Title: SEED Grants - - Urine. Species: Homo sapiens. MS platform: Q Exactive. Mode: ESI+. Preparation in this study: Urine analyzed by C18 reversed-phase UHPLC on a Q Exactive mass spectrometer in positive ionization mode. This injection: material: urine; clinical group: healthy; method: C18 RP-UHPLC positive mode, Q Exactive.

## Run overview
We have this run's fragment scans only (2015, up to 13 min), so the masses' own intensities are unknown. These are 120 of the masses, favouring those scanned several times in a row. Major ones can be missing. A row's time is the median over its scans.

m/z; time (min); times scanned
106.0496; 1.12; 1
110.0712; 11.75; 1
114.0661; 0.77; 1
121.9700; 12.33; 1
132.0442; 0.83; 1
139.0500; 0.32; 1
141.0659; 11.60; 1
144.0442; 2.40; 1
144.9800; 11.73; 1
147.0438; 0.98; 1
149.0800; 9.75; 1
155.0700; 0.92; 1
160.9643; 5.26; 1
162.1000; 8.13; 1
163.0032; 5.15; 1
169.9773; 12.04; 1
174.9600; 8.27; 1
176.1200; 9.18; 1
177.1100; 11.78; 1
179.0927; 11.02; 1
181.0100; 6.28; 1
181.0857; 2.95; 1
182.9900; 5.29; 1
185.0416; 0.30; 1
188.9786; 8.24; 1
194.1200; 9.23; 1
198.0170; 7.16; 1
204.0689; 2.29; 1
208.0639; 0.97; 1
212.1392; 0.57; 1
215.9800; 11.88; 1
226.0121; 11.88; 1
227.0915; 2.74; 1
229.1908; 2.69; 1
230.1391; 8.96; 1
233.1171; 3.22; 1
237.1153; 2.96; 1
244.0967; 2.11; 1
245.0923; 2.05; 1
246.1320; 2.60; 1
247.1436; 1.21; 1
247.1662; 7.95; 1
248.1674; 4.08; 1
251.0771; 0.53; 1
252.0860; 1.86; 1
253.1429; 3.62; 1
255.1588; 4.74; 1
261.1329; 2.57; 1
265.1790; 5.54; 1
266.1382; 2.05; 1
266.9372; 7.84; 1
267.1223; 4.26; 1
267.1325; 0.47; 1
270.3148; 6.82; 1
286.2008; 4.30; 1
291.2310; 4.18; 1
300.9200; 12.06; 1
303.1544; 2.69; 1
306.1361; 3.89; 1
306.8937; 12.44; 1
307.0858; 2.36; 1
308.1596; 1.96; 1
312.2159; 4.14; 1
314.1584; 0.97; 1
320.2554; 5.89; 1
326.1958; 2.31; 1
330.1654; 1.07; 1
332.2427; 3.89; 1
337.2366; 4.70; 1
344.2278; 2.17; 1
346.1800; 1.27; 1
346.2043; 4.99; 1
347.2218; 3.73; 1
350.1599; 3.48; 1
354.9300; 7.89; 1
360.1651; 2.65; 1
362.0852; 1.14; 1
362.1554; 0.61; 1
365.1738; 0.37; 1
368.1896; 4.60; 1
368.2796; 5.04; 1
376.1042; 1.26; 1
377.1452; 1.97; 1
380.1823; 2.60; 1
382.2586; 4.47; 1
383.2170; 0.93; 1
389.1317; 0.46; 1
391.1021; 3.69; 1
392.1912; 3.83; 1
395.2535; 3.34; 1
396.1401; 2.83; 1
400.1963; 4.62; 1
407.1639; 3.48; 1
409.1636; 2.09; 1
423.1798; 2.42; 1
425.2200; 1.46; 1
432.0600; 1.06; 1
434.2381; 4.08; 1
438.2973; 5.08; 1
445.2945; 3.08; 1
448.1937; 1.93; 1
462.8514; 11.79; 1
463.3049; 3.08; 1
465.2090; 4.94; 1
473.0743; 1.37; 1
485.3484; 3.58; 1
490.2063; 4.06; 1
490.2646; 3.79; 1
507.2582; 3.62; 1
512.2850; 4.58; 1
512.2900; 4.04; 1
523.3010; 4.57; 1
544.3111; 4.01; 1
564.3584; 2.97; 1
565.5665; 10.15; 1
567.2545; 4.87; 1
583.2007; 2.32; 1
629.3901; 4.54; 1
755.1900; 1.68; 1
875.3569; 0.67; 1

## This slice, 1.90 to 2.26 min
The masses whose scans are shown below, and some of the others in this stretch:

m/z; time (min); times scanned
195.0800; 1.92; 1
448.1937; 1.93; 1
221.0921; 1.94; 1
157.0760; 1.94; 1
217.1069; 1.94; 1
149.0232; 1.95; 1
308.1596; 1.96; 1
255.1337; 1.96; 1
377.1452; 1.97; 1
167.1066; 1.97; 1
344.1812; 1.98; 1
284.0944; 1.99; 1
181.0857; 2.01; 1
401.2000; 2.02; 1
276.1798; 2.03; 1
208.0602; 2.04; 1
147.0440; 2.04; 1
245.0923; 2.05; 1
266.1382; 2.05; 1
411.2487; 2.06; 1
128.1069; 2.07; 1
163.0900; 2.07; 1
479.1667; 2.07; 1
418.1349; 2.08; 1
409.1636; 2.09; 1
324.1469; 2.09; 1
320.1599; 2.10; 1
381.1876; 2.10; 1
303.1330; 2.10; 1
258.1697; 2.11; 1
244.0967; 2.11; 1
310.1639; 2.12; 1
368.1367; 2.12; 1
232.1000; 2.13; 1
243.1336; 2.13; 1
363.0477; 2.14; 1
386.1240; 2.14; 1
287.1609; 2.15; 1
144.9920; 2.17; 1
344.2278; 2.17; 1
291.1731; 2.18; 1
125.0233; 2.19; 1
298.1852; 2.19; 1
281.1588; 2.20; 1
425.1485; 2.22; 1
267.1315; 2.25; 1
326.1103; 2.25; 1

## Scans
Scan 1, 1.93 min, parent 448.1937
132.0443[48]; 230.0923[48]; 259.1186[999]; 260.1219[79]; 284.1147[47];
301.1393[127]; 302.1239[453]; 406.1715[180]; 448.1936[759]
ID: [M+H]+ of C19H25N7O6; best candidate, uncertain: NC1=NC2NCC(CNc3ccc(C(=O)NC(CCC(=O)O)C(=O)O)cc3)NC2C(=O)N1. Likely class: Carboxylic acids and derivatives.
Candidates for C19H25N7O6 [M+H]+, with the chance of each: NC1=NC2NCC(CNc3ccc(C(=O)NC(CCC(=O)O)C(=O)O)cc3)NC2C(=O)N1, p=0.60; other, p=0.40
Peak assignments: 132.0443 C8H6NO+; 230.0923 C12H12N3O2+; 284.1147 C14H14N5O2+ loss of C5H12N2O4; 302.1239 C14H16N5O3+ loss of C5H10N2O3; 406.1715 C18H24N5O6+ loss of CH2N2; 448.1936 C19H26N7O6+ precursor

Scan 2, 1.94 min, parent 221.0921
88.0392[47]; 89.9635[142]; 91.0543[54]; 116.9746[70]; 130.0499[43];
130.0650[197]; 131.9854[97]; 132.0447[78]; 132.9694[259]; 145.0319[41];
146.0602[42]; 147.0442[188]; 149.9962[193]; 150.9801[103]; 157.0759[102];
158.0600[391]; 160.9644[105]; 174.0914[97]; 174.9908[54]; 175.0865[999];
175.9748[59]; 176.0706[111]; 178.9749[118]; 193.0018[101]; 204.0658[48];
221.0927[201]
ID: C11H13N2O3+; most likely C11H12N2O3 as [M+H]+. No structure assigned. A better scan would help confirm this.
Candidates for C11H12N2O3 [M+H]+, with the chance of each: Oxindolylalanine, NC(CC1C(=O)Nc2ccccc21)C(=O)O, p=0.35; other, p=0.65
Peak assignments: 88.0392 C3H6NO2+ loss of C8H7NO; 91.0543 C7H7+ loss of C4H6N2O3; 130.0499 C5H8NO3+ loss of C6H5N; 130.0650 C9H8N+ loss of C2H5NO3; 132.0447 C8H6NO+ loss of C3H7NO2; 146.0602 C9H8NO+ loss of C2H5NO2; 147.0442 C9H7O2+ loss of C2H6N2O; 157.0759 C10H9N2+ loss of CH2O2 + H2O; 158.0600 C10H8NO+ loss of CH5NO2; 175.0865 C10H11N2O+ loss of CH2O2; 176.0706 C10H10NO2+ loss of CH3NO; 204.0658 C11H10NO3+ loss of NH3; 221.0927 C11H13N2O3+ precursor

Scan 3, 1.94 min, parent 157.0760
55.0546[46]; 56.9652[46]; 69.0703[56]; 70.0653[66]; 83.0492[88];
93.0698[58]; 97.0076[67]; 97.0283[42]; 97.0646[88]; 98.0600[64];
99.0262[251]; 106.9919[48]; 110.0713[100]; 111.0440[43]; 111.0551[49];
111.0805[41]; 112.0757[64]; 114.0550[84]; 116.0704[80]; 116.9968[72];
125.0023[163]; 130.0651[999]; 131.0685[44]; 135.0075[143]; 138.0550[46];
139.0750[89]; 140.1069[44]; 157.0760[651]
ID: C10H9N2+; most likely C10H8N2 as [M+H]+. No structure assigned.
Peak assignments: 130.0651 C9H8N+ loss of HCN; 157.0760 C10H9N2+ precursor

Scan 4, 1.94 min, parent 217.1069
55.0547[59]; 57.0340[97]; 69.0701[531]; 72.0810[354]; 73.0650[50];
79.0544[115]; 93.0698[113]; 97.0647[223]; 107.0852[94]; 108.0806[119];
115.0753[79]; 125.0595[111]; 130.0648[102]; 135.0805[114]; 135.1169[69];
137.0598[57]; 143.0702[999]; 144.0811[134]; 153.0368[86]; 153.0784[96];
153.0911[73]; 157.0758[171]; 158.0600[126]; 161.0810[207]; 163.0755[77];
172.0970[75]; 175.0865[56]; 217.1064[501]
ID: Tentative composition C10H17O5+.
Peak assignments: 55.0547 C4H7+ loss of C6H10O5; 57.0340 C3H5O+ loss of C7H12O4; 69.0701 C5H9+ loss of C5H8O5; 73.0650 C4H9O+ loss of C6H8O4; 79.0544 C6H7+ loss of C4H10O5; 93.0698 C7H9+ loss of C3H8O5; 97.0647 C6H9O+ loss of C4H8O4; 107.0852 C8H11+ loss of C2H6O5; 115.0753 C6H11O2+ loss of C4H6O3; 125.0595 C7H9O2+ loss of C3H8O3; 135.0805 C9H11O+; 137.0598 C8H9O2+; 143.0702 C7H11O3+ loss of C3H6O2; 153.0911 C9H13O2+ loss of CH2O2 + H2O; 161.0810 C7H13O4+ loss of C3H4O; 163.0755 C10H11O2+ loss of 3 H2O; 217.1064 C10H17O5+ precursor

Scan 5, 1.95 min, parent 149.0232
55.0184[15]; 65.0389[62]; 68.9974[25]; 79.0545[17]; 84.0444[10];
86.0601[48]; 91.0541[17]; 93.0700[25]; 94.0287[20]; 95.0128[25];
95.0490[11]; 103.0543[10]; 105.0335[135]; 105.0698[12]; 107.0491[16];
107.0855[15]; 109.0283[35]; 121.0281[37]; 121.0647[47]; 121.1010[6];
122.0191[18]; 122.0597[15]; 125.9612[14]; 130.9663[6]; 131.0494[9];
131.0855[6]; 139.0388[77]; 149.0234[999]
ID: Tentative composition C8H5O3+.

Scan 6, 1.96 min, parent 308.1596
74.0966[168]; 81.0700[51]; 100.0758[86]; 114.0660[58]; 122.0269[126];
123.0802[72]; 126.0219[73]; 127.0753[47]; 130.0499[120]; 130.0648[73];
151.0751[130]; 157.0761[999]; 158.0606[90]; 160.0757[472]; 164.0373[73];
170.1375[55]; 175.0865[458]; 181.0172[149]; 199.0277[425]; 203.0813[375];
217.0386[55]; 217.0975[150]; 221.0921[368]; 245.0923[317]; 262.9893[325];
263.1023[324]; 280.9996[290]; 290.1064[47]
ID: Neutral losses: C2H7N to 263.1023, C3H9NO2 to 217.0975. Tentative formulas, best first: C15H22N3O4+, score 0.64. The first would be C15H21N3O4 as [M+H]+. Under C15H22N3O4+: assigned product ions: 263.1023 C13H15N2O4+, 245.0923 C13H13N2O3+, 221.0921 C11H13N2O3+, 217.0975 C12H13N2O2+, 203.0813 C11H11N2O2+, 175.0865 C10H11N2O+, 160.0757 C10H10NO+, 158.0606 C10H8NO+, 157.0761 C10H9N2+, 151.0751 C9H11O2+, 130.0648 C9H8N+, 130.0499 C5H8NO3+, 127.0753 C7H11O2+, 123.0802 C8H11O+, 114.0660 C4H8N3O+, 100.0758 C5H10NO+, 81.0700 C6H9+, 74.0966 C4H12N+.

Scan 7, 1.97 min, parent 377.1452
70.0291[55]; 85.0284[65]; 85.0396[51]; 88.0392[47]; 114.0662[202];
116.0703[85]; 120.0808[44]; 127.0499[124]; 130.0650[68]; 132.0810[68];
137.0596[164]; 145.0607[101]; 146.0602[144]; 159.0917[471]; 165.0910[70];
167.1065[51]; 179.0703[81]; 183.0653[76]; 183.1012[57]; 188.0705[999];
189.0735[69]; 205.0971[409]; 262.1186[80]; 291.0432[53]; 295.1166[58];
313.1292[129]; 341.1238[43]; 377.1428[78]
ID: Likely NC(CC(=O)O)C(=O)NCC(=O)NC(Cc1c[nH]c2ccccc12)C(=O)O or a close isomer (C17H20N4O6, [M+H]+).
Peak assignments: 70.0291 C3H4NO+; 85.0284 C4H5O2+; 85.0396 C3H5N2O+; 88.0392 C3H6NO2+; 114.0662 C4H8N3O+; 116.0703 C5H10NO2+; 120.0808 C8H10N+; 127.0499 C5H7N2O2+; 130.0650 C9H8N+; 132.0810 C9H10N+; 137.0596 C8H9O2+; 145.0607 C5H9N2O3+; 146.0602 C9H8NO+; 159.0917 C10H11N2+; 165.0910 C10H13O2+; 167.1065 C10H15O2+; 179.0703 C10H11O3+ loss of C7H10N4O3; 183.0653 C9H11O4+ loss of C8H10N4O2; 183.1012 C10H15O3+ loss of C7H6N4O3; 188.0705 C11H10NO2+ loss of C6H11N3O4; 205.0971 C11H13N2O2+ loss of C6H8N2O4; 262.1186 C13H16N3O3+ loss of C4H5NO3; 295.1166 C15H19O6+ loss of C2H2N4; 313.1292 C16H17N4O3+ loss of CH2O2 + H2O; 341.1238 C17H17N4O4+ loss of 2 H2O; 377.1428 C17H21N4O6+ precursor

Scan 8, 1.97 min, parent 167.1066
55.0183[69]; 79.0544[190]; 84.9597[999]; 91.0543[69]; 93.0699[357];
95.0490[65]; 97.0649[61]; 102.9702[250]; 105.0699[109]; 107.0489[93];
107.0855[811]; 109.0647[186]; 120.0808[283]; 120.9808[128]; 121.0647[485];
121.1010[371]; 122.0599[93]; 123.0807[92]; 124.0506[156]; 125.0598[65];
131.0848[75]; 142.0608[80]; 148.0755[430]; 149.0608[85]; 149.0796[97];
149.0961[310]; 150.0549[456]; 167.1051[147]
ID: Neutral losses: H2O to 149.0961, CH2O2 to 121.1010, C2H6O to 121.0647, C2H4O2 to 107.0855. Small ions: 149.0961 C10H13O+, 125.0598 C7H9O2+, 124.0506 C5H6N3O+, 123.0807 C8H11O+, 122.0599 C7H8NO+, 121.1010 C9H13+, 121.0647 C8H9O+, 120.0808 C8H10N+, 109.0647 C7H9O+, 107.0855 C8H11+, 105.0699 C8H9+, 97.0649 C6H9O+, 95.0490 C6H7O+, 93.0699 C7H9+, 91.0543 C7H7+, 79.0544 C6H7+, 55.0183 C3H3O+.

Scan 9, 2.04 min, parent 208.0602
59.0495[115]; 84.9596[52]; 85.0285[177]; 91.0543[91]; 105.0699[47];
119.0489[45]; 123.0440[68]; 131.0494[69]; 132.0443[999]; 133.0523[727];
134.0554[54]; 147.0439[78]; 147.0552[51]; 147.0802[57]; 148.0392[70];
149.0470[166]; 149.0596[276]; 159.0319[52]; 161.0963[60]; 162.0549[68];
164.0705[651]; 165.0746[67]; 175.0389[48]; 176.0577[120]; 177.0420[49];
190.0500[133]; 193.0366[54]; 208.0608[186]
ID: C10H10NO4+; most likely C10H9NO4 as [M+H]+. No structure assigned. Likely class: Indoles and derivatives.
Peak assignments: 85.0285 C4H5O2+ loss of C6H5NO2; 91.0543 C7H7+ loss of C3H3NO4; 105.0699 C8H9+ loss of C2HNO4; 119.0489 C8H7O+ loss of C2H3NO3; 123.0440 C7H7O2+ loss of C3H3NO2; 131.0494 C9H7O+ loss of CH3NO3; 132.0443 C8H6NO+ loss of C2H4O3; 133.0523 C8H7NO+•; 147.0439 C9H7O2+ loss of CH3NO2; 148.0392 C8H6NO2+ loss of C2H4O2; 149.0470 C8H7NO2+•; 149.0596 C9H9O2+ loss of CHNO2; 162.0549 C9H8NO2+ loss of CH2O2; 164.0705 C9H10NO2+ loss of CO2; 190.0500 C10H8NO3+ loss of H2O; 208.0608 C10H10NO4+ precursor

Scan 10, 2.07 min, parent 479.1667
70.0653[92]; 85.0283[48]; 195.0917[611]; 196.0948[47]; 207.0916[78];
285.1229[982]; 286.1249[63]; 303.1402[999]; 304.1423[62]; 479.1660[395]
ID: C22H27N2O10+; most likely C22H26N2O10 as [M+H]+. No structure assigned.
Candidates for C22H26N2O10 [M+H]+, with the chance of each: O=C(O)C1OC(OC(CC(O)C(O)CO)c2nccc3c2[nH]c2ccccc23)C(O)C(O)C1O (in silico), p=0.14; O=C(O)C1OC(OC(CC(O)c2nccc3c2[nH]c2ccccc23)C(O)CO)C(O)C(O)C1O (in silico), p=0.06; other, p=0.80
Peak assignments: 70.0653 C4H8N+; 85.0283 C4H5O2+; 195.0917 C13H11N2+; 207.0916 C14H11N2+; 285.1229 C16H17N2O3+ loss of C6H10O7; 479.1660 C22H27N2O10+ precursor

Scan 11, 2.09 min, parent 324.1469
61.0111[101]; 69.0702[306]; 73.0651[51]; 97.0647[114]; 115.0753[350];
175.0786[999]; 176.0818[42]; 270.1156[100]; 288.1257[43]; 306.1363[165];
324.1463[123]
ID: Formula only (level 4): C13H25NO6S, [M+H]+.
Peak assignments: 61.0111 C2H5S+; 69.0702 C5H9+; 73.0651 C4H9O+; 97.0647 C6H9O+; 115.0753 C6H11O2+; 175.0786 C8H15O2S+ loss of C5H11NO4; 270.1156 C13H20NO3S+ loss of 3 H2O; 288.1257 C13H22NO4S+ loss of 2 H2O; 306.1363 C13H24NO5S+ loss of H2O; 324.1463 C13H26NO6S+ precursor

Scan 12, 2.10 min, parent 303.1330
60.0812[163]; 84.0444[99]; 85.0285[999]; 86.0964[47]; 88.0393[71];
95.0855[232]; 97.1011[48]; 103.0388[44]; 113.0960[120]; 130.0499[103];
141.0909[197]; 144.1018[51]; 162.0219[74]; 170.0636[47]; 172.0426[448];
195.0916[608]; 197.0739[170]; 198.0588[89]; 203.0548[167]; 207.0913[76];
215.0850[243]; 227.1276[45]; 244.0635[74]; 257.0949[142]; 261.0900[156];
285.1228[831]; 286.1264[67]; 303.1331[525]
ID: Composition C16H19N2O4+; not identified further. This ion alone may not settle the call.
Peak assignments: 60.0812 C3H10N+; 84.0444 C4H6NO+; 85.0285 C4H5O2+; 86.0964 C5H12N+; 88.0393 C3H6NO2+; 95.0855 C7H11+; 97.1011 C7H13+; 103.0388 C4H7O3+; 113.0960 C7H13O+ loss of C9H6N2O3; 130.0499 C5H8NO3+ loss of C11H11NO; 141.0909 C8H13O2+ loss of C8H6N2O2; 144.1018 C7H14NO2+ loss of C9H5NO2; 195.0916 C13H11N2+ loss of C3H8O4; 207.0913 C14H11N2+; 285.1228 C16H17N2O3+ loss of H2O; 303.1331 C16H19N2O4+ precursor

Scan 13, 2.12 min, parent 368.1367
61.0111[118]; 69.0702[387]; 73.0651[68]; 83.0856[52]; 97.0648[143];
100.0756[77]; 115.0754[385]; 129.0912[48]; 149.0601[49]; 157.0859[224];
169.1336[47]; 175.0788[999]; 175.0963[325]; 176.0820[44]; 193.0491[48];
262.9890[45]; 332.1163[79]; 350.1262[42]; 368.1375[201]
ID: Ion C14H26NO8S+; neutral C14H25NO8S, RDBE 3; structure open.
Peak assignments: 61.0111 C2H5S+; 69.0702 C5H9+; 73.0651 C4H9O+; 83.0856 C6H11+; 97.0648 C6H9O+; 100.0756 C5H10NO+; 115.0754 C6H11O2+; 129.0912 C7H13O2+; 149.0601 C9H9O2+; 157.0859 C8H13O3+; 175.0788 C8H15O2S+ loss of C6H11NO6; 175.0963 C8H15O4+ loss of C6H11NO4S; 193.0491 C10H9O4+; 332.1163 C14H22NO6S+ loss of 2 H2O; 350.1262 C14H24NO7S+ loss of H2O; 368.1375 C14H26NO8S+ precursor

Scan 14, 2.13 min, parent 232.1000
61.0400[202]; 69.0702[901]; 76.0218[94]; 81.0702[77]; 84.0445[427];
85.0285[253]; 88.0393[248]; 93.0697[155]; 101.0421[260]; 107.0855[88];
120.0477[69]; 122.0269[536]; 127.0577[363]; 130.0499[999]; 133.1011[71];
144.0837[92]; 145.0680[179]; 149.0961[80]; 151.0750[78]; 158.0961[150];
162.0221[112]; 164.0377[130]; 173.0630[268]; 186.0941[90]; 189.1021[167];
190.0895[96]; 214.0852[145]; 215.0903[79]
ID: C10H18NO3S+; most likely C10H17NO3S as [M+H]+. No structure assigned. Likely class: Carboxylic acids and derivatives.
Peak assignments: 69.0702 C5H9+ loss of C5H9NO3S; 76.0218 C2H6NS+ loss of C8H12O3; 81.0702 C6H9+ loss of C4H9NO3S; 84.0445 C4H6NO+ loss of C6H12O2S; 85.0285 C4H5O2+ loss of C6H13NOS; 88.0393 C3H6NO2+ loss of C7H12OS; 93.0697 C7H9+ loss of C3H9NO3S; 101.0421 C5H9S+ loss of C5H9NO3; 107.0855 C8H11+ loss of C2H7NO3S; 120.0477 C4H10NOS+ loss of C6H8O2; 122.0269 C3H8NO2S+ loss of C7H10O; 127.0577 C7H11S+ loss of C3H7NO3; 130.0499 C5H8NO3+ loss of C5H10S; 133.1011 C10H13+; 144.0837 C7H14NS+ loss of C3H4O3; 145.0680 C7H13OS+ loss of C3H5NO2; 149.0961 C10H13O+; 151.0750 C9H11O2+; 162.0221 C5H8NO3S+ loss of C5H10; 164.0377 C5H10NO3S+ loss of C5H8; 173.0630 C8H13O2S+ loss of C2H5NO; 186.0941 C9H16NOS+ loss of CH2O2; 190.0895 C8H16NO2S+ loss of C2H2O

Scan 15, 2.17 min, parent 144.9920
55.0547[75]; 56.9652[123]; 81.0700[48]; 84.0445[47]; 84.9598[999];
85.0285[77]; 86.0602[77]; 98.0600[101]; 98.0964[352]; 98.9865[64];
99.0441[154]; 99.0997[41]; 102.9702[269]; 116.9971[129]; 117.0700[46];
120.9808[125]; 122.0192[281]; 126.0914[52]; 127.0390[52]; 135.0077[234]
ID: Likely inorganic or metal-containing ion.

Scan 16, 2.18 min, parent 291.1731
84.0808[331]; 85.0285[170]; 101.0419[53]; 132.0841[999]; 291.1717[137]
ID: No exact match. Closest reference: Met-Leu, CSCCC(N)C(=O)NC(CC(C)C)C(=O)O ([M+H]+ 263.1424), shifted by +28.0313 (+C2H4). Likely C13H26N2O3S, observed as [M+H]+. Treat the relationship as a lead only.
Peak assignments: 84.0808 C5H10N+; 132.0841 C6H14NS+ loss of C7H13NO3; 291.1717 C13H27N2O3S+ precursor

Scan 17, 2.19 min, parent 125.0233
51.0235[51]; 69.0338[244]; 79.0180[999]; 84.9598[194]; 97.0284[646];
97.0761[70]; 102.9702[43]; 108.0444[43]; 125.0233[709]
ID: C6H5O3+; most likely C6H4O3 as [M+H]+. No structure assigned.
Candidates for C6H4O3 [M+H]+, with the chance of each: 2,5-Furandicarboxaldehyde, O=Cc1ccc(C=O)o1, p=0.12; 6-oxopyran-3-carbaldehyde, O=Cc1ccc(=O)oc1, p=0.04; 2-(5-oxofuran-2-ylidene)acetaldehyde, O=CC=C1C=CC(=O)O1, p=0.04; 7,8-dioxabicyclo[4.2.0]octa-1,3,5-trien-2-ol, Oc1cccc2ooc12, p=0.03; other, p=0.77
Peak assignments: 51.0235 C4H3+ loss of C2H2O3; 69.0338 C4H5O+ loss of C2O2; 79.0180 C5H3O+ loss of CH2O2; 97.0284 C5H5O2+ loss of CO; 125.0233 C6H5O3+ precursor

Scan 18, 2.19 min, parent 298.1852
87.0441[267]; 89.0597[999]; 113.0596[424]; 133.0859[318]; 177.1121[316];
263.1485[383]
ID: C12H28NO7+; most likely C12H24O7 as [M+NH4]+. No structure assigned. Likely class: Organooxygen compounds.
Candidates for C12H24O7 [M+NH4]+, with the chance of each: O=CCOCCOCCOCCOCCOCCO, p=0.15; 1,4,7,10,13,16-hexaoxacyclooctadecan-2-ol, OC1COCCOCCOCCOCCOCCO1, p=0.08; 1,4,7,10,13-pentaoxacycloheptadecane-15,16-diol, OC1COCCOCCOCCOCCOCC1O, p=0.07; O=C(CCCO)OCCOCCOCCOCCO (in silico), p=0.06; other, p=0.64
Peak assignments: 87.0441 C4H7O2+; 89.0597 C4H9O2+; 113.0596 C6H9O2+; 133.0859 C6H13O3+ loss of C6H15NO4; 177.1121 C8H17O4+ loss of C4H11NO3; 263.1485 C12H23O6+ loss of H2O + NH3

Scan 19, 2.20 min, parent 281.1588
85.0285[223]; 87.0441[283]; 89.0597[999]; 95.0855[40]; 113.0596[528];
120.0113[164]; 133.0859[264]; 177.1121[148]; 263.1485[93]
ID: Comes out with scan 18, and the two masses fit one molecule, C12H24O7, as [M+NH4]+ there and [M+H]+ here. The ion is then C12H25O7+.
Candidates for C12H24O7 [M+H]+, with the chance of each: OCCOC=COCCOCCOCCOCCO, p=0.11; 1,4,7,10,13,16-hexaoxacyclooctadecan-2-ol, OC1COCCOCCOCCOCCOCCO1, p=0.05; other, p=0.84
Peak assignments: 85.0285 C4H5O2+; 87.0441 C4H7O2+ loss of C8H18O5; 89.0597 C4H9O2+ loss of C8H16O5; 95.0855 C7H11+; 113.0596 C6H9O2+; 133.0859 C6H13O3+ loss of C6H12O4; 177.1121 C8H17O4+ loss of C4H8O3; 263.1485 C12H23O6+ loss of H2O

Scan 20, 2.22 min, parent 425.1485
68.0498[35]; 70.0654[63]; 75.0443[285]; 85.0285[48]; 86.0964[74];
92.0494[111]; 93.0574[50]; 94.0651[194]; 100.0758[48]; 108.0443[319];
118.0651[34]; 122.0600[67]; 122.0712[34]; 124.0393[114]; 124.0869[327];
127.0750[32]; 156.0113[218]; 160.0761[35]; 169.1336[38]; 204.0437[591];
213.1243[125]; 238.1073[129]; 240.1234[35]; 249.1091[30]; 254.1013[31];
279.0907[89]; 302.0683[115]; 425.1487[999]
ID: C18H25N4O6S+; most likely C18H24N4O6S as [M+H]+. No structure assigned.
Candidates for C18H24N4O6S [M+H]+, with the chance of each: Cc1cc(C)nc(NS(=O)(=O)c2ccc(NC3OC(C)C(O)C(O)C3O)cc2)n1 (in silico), p=0.21; other, p=0.79
Peak assignments: 68.0498 C4H6N+; 70.0654 C4H8N+; 75.0443 C3H7O2+; 85.0285 C4H5O2+; 86.0964 C5H12N+; 92.0494 C6H6N+; 94.0651 C6H8N+; 100.0758 C5H10NO+; 108.0443 C6H6NO+; 118.0651 C8H8N+; 122.0600 C7H8NO+; 122.0712 C6H8N3+; 124.0393 C6H6NO2+; 124.0869 C6H10N3+; 127.0750 C7H11O2+; 156.0113 C6H6NO2S+; 160.0761 C10H10NO+; 169.1336 C9H17N2O+; 213.1243 C10H17N2O3+; 238.1073 C12H16NO4+ loss of C6H9N3O2S; 240.1234 C12H18NO4+ loss of C6H7N3O2S; 249.1091 C9H17N2O6+ loss of C9H8N2S; 254.1013 C12H16NO5+ loss of C6H9N3OS; 279.0907 C12H15N4O2S+ loss of C6H10O4; 302.0683 C12H16NO6S+ loss of C6H9N3; 425.1487 C18H25N4O6S+ precursor

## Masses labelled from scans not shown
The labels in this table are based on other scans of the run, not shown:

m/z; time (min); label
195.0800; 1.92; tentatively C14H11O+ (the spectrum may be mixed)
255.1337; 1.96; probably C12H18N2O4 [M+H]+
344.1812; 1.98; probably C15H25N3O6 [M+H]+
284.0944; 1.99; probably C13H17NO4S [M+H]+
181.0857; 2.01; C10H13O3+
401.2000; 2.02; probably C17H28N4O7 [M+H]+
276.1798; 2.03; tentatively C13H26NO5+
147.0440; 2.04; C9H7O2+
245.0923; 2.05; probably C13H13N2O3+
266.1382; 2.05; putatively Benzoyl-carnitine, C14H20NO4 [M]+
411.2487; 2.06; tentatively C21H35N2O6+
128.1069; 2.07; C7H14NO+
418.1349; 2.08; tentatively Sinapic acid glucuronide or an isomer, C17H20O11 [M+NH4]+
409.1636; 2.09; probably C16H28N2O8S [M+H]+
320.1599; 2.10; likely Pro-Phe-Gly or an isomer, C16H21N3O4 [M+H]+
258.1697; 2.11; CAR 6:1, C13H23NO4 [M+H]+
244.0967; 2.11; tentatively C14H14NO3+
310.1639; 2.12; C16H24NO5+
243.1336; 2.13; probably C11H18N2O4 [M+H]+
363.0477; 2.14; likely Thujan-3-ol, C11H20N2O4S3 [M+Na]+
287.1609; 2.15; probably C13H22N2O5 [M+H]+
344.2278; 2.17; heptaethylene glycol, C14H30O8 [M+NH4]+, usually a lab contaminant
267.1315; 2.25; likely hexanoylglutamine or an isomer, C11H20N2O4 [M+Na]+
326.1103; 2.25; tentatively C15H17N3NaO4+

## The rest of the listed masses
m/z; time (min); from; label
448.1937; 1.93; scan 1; tentatively NC1=NC2NCC(CNc3ccc(C(=O)NC(CCC(=O)O)C(=O)O)cc3)NC2C(=O)N1, C19H25N7O6 [M+H]+
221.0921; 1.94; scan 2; probably C11H12N2O3 [M+H]+
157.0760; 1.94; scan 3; probably C10H8N2 [M+H]+
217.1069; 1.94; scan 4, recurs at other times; tentatively C10H17O5+ (perhaps background, or a peak's tail)
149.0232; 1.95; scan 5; tentatively C8H5O3+
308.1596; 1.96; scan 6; not assigned
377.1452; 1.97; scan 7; likely NC(CC(=O)O)C(=O)NCC(=O)NC(Cc1c[nH]c2ccccc12)C(=O)O or an isomer, C17H20N4O6 [M+H]+
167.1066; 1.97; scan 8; not assigned
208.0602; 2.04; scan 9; probably C10H9NO4 [M+H]+
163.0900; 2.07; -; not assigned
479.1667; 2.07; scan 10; probably C22H26N2O10 [M+H]+
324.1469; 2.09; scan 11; probably C13H25NO6S [M+H]+
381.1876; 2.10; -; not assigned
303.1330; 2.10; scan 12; probably C16H19N2O4+
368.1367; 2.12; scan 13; C14H26NO8S+
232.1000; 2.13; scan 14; probably C10H17NO3S [M+H]+
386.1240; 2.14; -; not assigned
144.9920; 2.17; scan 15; probably an inorganic or metal-containing ion
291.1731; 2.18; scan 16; probably C13H26N2O3S [M+H]+
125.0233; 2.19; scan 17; probably C6H4O3 [M+H]+
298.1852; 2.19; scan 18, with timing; probably [M+NH4]+ of the molecule that gives 281.1588 (C12H24O7)
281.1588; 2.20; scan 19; probably C12H24O7 [M+H]+
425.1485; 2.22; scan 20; probably C18H24N4O6S [M+H]+

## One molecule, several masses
- At 2.20 min, 2 masses probably come from one molecule, C12H24O7: 281.1588 [M+H]+ and 298.1852 [M+NH4]+.